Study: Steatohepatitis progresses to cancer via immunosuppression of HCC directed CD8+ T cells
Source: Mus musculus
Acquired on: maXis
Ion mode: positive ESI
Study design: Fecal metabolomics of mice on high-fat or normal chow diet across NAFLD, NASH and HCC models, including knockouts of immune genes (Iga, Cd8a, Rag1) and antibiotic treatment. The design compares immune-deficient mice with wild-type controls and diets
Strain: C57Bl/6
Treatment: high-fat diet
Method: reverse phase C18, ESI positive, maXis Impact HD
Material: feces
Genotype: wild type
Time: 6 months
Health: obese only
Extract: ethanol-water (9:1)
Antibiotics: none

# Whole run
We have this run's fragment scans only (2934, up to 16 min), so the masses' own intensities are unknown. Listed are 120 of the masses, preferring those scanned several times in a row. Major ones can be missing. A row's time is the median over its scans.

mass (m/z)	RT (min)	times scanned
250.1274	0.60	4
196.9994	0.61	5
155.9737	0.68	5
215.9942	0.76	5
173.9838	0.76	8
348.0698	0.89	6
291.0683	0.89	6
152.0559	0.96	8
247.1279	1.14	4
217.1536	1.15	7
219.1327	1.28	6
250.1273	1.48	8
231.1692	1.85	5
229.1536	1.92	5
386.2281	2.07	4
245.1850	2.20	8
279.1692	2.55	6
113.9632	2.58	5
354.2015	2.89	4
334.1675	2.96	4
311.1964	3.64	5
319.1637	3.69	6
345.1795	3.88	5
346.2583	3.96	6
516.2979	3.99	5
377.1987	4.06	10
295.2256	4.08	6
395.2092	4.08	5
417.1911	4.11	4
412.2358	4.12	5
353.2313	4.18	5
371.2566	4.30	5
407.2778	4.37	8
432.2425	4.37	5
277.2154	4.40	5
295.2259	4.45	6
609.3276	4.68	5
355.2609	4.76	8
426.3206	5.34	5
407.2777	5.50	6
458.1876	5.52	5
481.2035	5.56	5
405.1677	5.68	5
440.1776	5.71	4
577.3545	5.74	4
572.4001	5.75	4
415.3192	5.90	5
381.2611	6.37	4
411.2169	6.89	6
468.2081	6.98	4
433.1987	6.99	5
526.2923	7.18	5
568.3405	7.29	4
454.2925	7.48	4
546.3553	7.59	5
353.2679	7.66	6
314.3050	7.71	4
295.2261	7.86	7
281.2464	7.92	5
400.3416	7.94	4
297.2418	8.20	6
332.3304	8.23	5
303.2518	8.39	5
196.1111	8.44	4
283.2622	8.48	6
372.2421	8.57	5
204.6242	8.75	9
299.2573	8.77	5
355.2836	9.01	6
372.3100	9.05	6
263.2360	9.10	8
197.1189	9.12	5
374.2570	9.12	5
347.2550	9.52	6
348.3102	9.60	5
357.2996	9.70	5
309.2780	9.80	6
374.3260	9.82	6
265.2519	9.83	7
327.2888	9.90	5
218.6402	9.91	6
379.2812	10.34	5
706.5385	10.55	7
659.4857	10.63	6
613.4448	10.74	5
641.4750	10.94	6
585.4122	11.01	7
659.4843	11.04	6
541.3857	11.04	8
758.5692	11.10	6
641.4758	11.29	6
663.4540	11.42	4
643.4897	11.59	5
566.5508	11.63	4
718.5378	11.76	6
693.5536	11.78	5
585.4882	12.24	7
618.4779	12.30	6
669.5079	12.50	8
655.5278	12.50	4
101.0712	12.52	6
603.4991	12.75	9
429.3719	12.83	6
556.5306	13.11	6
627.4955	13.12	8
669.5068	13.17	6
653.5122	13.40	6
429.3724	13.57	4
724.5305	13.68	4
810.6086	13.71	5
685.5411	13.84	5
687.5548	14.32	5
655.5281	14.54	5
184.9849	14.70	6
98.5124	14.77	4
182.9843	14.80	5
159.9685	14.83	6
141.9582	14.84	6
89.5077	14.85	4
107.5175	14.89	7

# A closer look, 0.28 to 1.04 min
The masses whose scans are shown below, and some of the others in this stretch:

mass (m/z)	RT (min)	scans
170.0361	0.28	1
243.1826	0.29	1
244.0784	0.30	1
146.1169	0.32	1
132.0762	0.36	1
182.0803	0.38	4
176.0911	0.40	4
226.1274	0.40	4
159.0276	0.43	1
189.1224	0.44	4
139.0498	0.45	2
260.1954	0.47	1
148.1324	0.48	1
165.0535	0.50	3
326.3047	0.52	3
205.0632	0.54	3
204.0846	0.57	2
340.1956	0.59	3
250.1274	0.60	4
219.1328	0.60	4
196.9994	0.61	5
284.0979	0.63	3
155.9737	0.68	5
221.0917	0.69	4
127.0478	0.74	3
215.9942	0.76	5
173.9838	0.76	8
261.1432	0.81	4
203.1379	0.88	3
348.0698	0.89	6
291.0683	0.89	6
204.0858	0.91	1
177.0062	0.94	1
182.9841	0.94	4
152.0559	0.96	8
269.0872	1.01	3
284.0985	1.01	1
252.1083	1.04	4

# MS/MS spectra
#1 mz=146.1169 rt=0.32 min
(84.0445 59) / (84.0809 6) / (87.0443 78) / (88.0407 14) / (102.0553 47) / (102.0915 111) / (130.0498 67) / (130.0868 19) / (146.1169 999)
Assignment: Ion formula C7H16NO2+; adduct and structure open. Estimated probability 1.00.
Peak formulas, by exact mass: 84.0445 C4H6NO+; 84.0809 C5H10N+ (loss of C2H6O2); 87.0443 C4H7O2+ (loss of C3H9N); 102.0553 C4H8NO2+ (loss of C3H8); 102.0915 C5H12NO+ (loss of C2H4O); 130.0868 C6H12NO2+ (loss of CH4); 146.1169 C7H16NO2+ precursor

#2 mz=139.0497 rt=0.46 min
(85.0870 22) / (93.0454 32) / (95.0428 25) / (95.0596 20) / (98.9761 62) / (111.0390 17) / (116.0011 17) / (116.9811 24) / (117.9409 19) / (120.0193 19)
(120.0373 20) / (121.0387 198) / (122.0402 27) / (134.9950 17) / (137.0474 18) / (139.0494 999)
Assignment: Ion C6H7N2O2+, likely [M+H]+ of C6H6N2O2; structure open. A better scan would help confirm this. Estimated probability 0.89.
Peak formulas, by exact mass: 93.0454 C5H5N2+ (loss of CH2O2); 95.0596 C5H7N2+ (loss of CO2); 121.0387 C6H5N2O+ (loss of H2O); 139.0494 C6H7N2O2+ precursor
Structure candidates for C6H6N2O2 [M+H]+, most likely first: Urocanic acid, O=C(O)C=Cc1cnc[nH]1 0.26; 2-aminonicotinic acid, Nc1ncccc1C(=O)O 0.08; 4-aminonicotinic acid, Nc1ccncc1C(=O)O 0.05; 2-cyanoethyl-isoxazolin-5-one, N#CCCC1=NOC(=O)C1 0.04; something else 0.57

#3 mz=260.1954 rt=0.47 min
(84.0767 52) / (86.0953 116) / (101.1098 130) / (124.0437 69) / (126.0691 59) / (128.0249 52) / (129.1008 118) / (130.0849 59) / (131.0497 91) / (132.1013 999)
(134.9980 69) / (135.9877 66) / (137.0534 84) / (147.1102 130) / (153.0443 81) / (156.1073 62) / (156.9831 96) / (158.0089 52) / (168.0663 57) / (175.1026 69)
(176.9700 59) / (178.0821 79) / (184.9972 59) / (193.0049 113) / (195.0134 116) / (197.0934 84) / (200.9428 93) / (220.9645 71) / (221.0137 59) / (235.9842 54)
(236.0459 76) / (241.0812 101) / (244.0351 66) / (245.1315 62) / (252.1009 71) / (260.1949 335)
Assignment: Tentatively H-Lys-Leu-OH, CC(C)CC(NC(=O)C(N)CCCCN)C(=O)O or a related isomer (C12H25N3O3, [M+H]+). A better scan would help confirm this. Estimated probability 0.52.
Peak formulas, by exact mass: 86.0953 C5H12N+; 130.0849 C6H12NO2+; 131.0497 C9H7O+; 132.1013 C6H14NO2+; 260.1949 C12H26N3O3+ precursor

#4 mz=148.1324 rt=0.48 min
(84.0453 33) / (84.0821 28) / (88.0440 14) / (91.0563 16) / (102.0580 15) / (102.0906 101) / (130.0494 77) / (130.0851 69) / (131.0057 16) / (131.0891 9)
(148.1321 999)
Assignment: Ion formula probably C7H18NO2+. This spectrum alone may not be enough to confirm it.

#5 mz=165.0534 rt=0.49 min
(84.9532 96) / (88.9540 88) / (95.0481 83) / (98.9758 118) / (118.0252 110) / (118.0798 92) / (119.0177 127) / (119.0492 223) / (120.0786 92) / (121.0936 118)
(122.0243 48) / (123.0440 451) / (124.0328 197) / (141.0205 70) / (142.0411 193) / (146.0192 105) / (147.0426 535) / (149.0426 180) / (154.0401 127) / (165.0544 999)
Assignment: Ion formula C9H9O3+; adduct and structure open. A better scan would help confirm this.

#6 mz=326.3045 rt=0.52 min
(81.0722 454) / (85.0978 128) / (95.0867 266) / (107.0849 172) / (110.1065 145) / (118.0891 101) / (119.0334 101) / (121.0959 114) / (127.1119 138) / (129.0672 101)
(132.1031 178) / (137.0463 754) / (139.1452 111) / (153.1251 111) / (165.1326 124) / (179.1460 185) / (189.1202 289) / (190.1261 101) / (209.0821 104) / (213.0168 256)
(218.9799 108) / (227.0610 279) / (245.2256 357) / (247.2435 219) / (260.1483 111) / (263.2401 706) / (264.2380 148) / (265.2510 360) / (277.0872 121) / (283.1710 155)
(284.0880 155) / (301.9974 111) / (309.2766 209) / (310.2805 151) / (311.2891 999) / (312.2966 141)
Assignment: Ion formula C20H40NO2+; adduct and structure open. Much of the strong signal is not assigned to this ion.

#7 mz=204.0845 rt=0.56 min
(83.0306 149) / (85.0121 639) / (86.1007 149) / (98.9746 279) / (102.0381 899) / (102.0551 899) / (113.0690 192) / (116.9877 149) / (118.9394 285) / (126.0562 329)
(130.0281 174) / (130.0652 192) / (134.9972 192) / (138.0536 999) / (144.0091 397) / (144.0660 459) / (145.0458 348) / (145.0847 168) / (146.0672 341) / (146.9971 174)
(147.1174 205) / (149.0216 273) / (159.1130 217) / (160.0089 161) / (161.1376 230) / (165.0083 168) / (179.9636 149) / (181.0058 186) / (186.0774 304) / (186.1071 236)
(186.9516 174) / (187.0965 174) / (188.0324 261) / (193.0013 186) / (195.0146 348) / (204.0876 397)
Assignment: Small ions: 130.0652 C9H8N+. No confident formula. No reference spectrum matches.

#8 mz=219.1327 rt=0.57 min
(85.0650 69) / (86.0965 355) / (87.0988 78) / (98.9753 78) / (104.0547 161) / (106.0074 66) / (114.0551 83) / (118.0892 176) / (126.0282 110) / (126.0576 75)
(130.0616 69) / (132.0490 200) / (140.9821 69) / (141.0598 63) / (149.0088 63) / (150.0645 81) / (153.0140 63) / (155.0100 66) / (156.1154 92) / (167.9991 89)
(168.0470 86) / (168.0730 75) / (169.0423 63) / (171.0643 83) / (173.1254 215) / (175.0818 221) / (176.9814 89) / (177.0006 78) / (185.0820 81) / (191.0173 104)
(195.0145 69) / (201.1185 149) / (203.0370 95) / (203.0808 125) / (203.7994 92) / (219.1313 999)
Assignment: Small ions: 114.0551 C5H8NO2+, 86.0965 C5H12N+, 85.0650 C5H9O+. No confident formula. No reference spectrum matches.

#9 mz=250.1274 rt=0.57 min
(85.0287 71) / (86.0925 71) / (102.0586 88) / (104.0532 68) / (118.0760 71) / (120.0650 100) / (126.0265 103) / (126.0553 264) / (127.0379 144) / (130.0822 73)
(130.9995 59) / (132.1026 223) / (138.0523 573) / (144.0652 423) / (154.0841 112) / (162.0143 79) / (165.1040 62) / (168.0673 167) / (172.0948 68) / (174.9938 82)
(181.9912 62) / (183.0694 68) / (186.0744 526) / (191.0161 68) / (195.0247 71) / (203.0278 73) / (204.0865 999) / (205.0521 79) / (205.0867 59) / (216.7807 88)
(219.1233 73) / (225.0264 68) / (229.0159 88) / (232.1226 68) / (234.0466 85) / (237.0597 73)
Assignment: Ion formula probably C10H20NO6+. Estimated probability 0.59.
Peak formulas, by exact mass: 85.0287 C4H5O2+; 120.0650 C4H10NO3+; 126.0553 C6H8NO2+; 127.0379 C6H7O3+; 144.0652 C6H10NO3+; 204.0865 C8H14NO5+ (loss of C2H6O)
Structure candidates for C10H19NO6 [M+H]+, most likely first: CCOC1OC(CO)C(O)C(O)C1NC(C)=O 0.14; COC1OC(CO)C(O)C(OC)C1NC(C)=O 0.12; something else 0.74

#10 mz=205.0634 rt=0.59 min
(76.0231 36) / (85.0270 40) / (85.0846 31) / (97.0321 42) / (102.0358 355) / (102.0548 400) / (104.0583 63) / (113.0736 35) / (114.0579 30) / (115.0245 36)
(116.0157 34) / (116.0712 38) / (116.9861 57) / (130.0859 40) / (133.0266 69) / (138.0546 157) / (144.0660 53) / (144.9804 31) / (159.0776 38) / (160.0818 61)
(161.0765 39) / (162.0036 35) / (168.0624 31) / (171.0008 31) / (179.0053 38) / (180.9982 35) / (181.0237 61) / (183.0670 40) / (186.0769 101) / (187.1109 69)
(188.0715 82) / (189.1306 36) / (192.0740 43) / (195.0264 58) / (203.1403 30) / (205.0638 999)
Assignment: Ion formula probably C7H13N2O3S+. A better scan would help confirm this.

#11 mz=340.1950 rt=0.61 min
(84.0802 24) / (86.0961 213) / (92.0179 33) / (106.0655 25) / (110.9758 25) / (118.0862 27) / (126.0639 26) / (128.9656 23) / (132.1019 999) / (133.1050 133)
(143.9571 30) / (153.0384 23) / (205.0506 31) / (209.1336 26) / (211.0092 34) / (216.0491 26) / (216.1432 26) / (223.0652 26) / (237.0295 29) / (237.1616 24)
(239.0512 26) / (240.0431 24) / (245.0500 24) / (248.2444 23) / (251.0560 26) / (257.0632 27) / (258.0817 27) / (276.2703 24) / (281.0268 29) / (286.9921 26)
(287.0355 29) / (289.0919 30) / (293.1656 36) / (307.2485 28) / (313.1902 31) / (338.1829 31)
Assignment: Small ions: 132.1019 C6H14NO2+, 86.0961 C5H12N+. Formula candidates: C18H30NO3S+, score 0.15. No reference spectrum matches.

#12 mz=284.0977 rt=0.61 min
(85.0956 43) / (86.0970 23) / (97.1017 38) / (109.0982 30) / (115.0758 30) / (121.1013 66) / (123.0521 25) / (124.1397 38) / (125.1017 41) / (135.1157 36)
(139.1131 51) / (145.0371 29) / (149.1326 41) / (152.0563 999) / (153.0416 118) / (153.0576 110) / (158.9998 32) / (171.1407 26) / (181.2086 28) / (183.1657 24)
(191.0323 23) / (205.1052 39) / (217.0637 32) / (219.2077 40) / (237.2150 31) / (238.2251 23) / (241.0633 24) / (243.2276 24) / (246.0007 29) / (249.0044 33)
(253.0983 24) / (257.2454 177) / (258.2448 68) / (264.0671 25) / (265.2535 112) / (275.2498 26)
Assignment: Ion formula probably C10H14N5O5+. Estimated probability 0.68.
Peak formulas, by exact mass: 152.0563 C5H6N5O+; 153.0416 C7H7NO3+•
Structure candidates for C10H13N5O5 [M+H]+, most likely first: Guanosine, Nc1nc2c(ncn2C2OC(CO)C(O)C2O)c(=O)[nH]1 0.26; something else 0.74

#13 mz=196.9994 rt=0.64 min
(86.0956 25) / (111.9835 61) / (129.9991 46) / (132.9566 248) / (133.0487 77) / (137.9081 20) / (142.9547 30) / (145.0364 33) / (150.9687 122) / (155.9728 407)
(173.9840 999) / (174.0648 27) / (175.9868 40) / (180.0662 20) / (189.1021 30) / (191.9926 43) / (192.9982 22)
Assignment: Likely inorganic or metal-containing ion. Estimated probability 0.80.

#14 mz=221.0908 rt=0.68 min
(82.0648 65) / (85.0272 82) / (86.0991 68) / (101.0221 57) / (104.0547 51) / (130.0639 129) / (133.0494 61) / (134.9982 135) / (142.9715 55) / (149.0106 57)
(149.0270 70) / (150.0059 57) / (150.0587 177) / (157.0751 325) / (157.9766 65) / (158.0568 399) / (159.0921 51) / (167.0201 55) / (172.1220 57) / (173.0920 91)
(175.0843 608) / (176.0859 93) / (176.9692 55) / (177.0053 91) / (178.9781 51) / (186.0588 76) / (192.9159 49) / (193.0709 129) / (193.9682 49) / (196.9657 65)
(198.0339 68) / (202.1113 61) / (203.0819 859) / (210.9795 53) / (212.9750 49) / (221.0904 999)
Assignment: Ion formula probably C11H13N2O3+.

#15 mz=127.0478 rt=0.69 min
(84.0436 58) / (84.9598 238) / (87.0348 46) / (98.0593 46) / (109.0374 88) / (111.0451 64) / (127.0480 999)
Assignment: Likely inorganic or metal-containing ion. A better scan would help confirm this. Estimated probability 0.77.

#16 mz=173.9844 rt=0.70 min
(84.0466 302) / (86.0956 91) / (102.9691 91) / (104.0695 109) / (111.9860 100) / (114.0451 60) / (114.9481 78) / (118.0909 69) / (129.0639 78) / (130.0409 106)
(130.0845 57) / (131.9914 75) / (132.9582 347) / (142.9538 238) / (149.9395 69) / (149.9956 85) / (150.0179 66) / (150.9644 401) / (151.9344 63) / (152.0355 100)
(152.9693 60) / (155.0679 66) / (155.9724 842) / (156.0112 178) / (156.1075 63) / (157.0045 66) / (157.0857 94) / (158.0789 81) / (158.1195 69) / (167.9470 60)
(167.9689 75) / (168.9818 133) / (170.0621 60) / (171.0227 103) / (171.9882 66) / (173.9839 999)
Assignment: Ion formula probably C5H4NO4S+. A better scan would help confirm this.

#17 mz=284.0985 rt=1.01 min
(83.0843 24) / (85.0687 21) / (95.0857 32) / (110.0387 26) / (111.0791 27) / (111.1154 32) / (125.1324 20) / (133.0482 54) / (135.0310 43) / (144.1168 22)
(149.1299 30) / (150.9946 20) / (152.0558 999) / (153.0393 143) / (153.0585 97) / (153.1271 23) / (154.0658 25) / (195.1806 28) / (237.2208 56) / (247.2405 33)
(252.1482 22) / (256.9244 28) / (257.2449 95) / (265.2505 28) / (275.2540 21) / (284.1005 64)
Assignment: Ion C10H14N5O5+, likely [M+H]+ of C10H13N5O5; structure open. Estimated probability 0.91. Likely class: Purine nucleosides.
Peak formulas, by exact mass: 152.0558 C5H6N5O+; 153.0393 C5H5N4O2+; 284.1005 C10H14N5O5+ precursor
Structure candidates for C10H13N5O5 [M+H]+, most likely first: Guanosine, Nc1nc2c(ncn2C2OC(CO)C(O)C2O)c(=O)[nH]1 0.26; Crotonoside, Nc1nc(O)nc2c1ncn2C1OC(CO)C(O)C1O 0.05; something else 0.69

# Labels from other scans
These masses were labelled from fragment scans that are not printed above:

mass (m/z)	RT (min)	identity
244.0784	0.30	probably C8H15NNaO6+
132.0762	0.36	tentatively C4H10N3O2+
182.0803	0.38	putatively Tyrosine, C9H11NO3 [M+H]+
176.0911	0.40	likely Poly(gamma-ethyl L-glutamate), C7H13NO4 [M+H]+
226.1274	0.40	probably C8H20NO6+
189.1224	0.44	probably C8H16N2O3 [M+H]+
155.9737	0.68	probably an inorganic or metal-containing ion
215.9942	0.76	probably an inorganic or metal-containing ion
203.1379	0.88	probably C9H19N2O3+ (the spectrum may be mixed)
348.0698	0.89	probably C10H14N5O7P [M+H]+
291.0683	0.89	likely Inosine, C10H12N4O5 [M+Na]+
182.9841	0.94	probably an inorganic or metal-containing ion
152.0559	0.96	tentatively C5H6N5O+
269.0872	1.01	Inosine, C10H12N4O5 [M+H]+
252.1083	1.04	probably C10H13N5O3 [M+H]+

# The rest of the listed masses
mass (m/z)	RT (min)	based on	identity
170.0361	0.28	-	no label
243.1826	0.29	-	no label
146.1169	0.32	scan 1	C7H16NO2+
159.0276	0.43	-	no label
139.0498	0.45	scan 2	probably C6H6N2O2 [M+H]+
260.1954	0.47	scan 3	tentatively H-Lys-Leu-OH or an isomer, C12H25N3O3 [M+H]+
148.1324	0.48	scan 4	tentatively C7H18NO2+
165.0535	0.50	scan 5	probably C9H9O3+
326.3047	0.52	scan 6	probably C20H40NO2+ (the spectrum may be mixed)
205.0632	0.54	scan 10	tentatively C7H13N2O3S+
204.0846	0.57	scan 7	no label
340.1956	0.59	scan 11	no label
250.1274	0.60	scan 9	tentatively C10H20NO6+
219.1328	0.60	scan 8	no label
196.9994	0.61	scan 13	probably an inorganic or metal-containing ion
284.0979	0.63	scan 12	tentatively C10H14N5O5+
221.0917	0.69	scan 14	tentatively C11H13N2O3+
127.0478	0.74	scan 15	probably an inorganic or metal-containing ion
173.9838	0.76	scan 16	tentatively C5H4NO4S+
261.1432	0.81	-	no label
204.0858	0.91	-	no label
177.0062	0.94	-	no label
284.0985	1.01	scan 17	probably C10H13N5O5 [M+H]+